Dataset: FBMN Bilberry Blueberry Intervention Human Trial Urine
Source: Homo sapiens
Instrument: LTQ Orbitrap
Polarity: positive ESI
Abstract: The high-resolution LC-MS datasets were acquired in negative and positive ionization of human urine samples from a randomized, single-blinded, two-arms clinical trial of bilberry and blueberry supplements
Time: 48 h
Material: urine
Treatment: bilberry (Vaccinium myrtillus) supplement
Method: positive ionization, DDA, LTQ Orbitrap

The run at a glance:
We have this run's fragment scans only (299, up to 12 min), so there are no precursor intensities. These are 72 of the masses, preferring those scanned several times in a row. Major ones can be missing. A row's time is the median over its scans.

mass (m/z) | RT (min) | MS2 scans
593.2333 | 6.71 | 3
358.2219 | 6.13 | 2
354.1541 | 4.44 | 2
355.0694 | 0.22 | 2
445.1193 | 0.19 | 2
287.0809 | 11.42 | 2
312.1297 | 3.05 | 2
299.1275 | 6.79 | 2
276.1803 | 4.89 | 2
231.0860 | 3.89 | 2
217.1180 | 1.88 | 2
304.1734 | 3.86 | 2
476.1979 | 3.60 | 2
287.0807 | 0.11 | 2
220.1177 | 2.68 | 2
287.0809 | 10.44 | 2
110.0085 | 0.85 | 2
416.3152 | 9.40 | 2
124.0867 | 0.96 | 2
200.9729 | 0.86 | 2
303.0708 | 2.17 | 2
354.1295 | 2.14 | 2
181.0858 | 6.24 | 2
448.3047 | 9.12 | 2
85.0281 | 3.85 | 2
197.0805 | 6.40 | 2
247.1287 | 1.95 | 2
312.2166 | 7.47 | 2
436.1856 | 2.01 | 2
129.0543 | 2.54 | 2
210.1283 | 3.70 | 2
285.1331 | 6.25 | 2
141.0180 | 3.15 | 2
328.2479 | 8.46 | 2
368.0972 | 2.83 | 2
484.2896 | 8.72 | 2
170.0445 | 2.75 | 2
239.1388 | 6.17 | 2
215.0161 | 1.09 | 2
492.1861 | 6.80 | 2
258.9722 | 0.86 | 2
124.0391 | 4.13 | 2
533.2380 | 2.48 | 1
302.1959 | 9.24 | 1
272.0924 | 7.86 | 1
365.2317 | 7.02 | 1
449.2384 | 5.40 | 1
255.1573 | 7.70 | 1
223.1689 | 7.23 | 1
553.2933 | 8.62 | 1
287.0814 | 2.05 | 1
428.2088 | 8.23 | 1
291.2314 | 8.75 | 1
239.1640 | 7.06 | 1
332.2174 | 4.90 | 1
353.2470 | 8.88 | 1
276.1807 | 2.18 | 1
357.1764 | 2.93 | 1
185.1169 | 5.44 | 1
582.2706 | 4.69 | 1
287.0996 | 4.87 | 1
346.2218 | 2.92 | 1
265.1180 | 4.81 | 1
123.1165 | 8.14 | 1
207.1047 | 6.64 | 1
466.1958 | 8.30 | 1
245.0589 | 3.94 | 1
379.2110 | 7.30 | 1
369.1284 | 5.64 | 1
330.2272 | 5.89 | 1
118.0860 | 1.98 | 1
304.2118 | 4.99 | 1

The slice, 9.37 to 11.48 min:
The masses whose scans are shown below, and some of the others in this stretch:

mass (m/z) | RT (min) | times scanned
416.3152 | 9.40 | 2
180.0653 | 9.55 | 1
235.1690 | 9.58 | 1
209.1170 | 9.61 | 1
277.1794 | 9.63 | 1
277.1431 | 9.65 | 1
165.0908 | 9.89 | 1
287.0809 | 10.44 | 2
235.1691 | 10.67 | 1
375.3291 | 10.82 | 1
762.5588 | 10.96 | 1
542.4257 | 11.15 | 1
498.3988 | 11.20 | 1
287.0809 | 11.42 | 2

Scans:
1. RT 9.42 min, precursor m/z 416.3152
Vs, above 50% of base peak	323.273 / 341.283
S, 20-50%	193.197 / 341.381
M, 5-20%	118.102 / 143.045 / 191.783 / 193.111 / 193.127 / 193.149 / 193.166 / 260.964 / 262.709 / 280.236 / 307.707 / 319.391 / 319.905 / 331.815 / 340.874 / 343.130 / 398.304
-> Composition C26H42NO3+; not identified further. Class: Steroids and steroid derivatives.
Peaks: 398.304 = C26H40NO2+ loss of H2O; 341.283 = C24H37O+ loss of C2H5NO2; 323.273 = C24H35+ loss of C2H7NO3

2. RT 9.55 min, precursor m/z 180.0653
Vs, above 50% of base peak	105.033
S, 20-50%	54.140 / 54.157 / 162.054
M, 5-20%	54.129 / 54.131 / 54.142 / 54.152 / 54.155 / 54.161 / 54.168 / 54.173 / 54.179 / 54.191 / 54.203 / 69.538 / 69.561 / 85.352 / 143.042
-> C9H10NO3+; most likely C9H9NO3 as [M+H]+. No structure assigned. Some main peaks are unassigned, so the spectrum may be mixed.

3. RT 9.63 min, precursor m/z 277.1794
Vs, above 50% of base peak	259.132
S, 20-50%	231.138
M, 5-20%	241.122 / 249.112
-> Tentative composition C17H25O3+. The call may need more than this one scan. Some main peaks are unassigned, so the spectrum may be mixed.

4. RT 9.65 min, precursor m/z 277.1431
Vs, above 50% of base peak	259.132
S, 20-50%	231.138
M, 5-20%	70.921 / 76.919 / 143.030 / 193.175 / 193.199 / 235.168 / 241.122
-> Composition C16H21O4+; not identified further.
Peaks: 259.132 = C16H19O3+ loss of H2O; 241.122 = C16H17O2+ loss of 2 H2O; 231.138 = C15H19O2+ loss of CH2O2
Possible structures for C16H20O4 [M+H]+ (probability): CC12CCCC3(C)C4CC(=O)OCC4=CC(OC1=O)C23 0.11; COc1cc2c(c(O)c1C(=O)C(C)C)C=CC(C)(C)O2 0.03; something else 0.86

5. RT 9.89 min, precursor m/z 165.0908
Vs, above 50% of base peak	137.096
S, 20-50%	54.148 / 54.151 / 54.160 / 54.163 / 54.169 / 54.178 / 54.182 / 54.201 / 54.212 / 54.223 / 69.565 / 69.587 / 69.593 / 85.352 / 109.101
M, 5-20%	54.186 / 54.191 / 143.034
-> C10H13O2+; most likely C10H12O2 as [M+H]+. No structure assigned. Some main peaks are unassigned, so the spectrum may be mixed.

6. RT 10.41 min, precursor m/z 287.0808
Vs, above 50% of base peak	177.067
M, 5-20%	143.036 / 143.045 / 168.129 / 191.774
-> Tentatively CCC1(COP(C)(=O)OC)COP(C)(=O)OC1 (C9H20O6P2, [M+H]+).
Peaks: 177.067 = C7H14O3P+ loss of C2H7O3P
Possible structures for C9H20O6P2 [M+H]+ (probability): CCC1(COP(C)(=O)OC)COP(C)(=O)OC1 0.56; something else 0.44

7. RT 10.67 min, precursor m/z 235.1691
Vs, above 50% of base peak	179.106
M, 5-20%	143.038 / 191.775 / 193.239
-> C15H23O2+; most likely C15H22O2 as [M+H]+. No structure assigned.
Peaks: 179.106 = C11H15O2+ loss of C4H8

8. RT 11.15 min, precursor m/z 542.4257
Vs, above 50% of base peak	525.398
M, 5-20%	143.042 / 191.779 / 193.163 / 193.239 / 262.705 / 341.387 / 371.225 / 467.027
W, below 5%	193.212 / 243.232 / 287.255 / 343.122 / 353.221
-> Losses from the precursor: NH3 to 525.398.

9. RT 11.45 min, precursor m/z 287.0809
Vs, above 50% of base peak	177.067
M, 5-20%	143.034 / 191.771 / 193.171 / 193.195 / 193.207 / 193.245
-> Tentatively CCC1(COP(C)(=O)OC)COP(C)(=O)OC1 (C9H20O6P2, [M+H]+). This scan alone may not settle the call.
Peaks: 177.067 = C7H14O3P+ loss of C2H7O3P
Possible structures for C9H20O6P2 [M+H]+ (probability): CCC1(COP(C)(=O)OC)COP(C)(=O)OC1 0.62; something else 0.38

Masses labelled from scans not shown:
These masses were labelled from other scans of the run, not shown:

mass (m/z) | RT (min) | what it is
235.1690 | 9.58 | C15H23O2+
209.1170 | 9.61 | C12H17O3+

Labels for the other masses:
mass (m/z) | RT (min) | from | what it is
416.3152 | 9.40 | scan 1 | C26H42NO3+
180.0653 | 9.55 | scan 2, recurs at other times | probably C9H9NO3 [M+H]+ (the spectrum may be mixed) (perhaps background, or a peak's tail)
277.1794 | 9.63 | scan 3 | tentatively C17H25O3+ (the spectrum may be mixed)
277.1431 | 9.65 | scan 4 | C16H21O4+
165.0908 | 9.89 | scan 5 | probably C10H12O2 [M+H]+ (the spectrum may be mixed)
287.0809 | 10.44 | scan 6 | tentatively CCC1(COP(C)(=O)OC)COP(C)(=O)OC1, C9H20O6P2 [M+H]+, usually a lab contaminant
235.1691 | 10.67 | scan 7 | probably C15H22O2 [M+H]+
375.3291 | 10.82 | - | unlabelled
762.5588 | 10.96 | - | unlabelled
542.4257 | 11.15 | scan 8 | unlabelled
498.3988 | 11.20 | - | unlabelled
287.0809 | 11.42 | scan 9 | tentatively CCC1(COP(C)(=O)OC)COP(C)(=O)OC1, C9H20O6P2 [M+H]+, usually a lab contaminant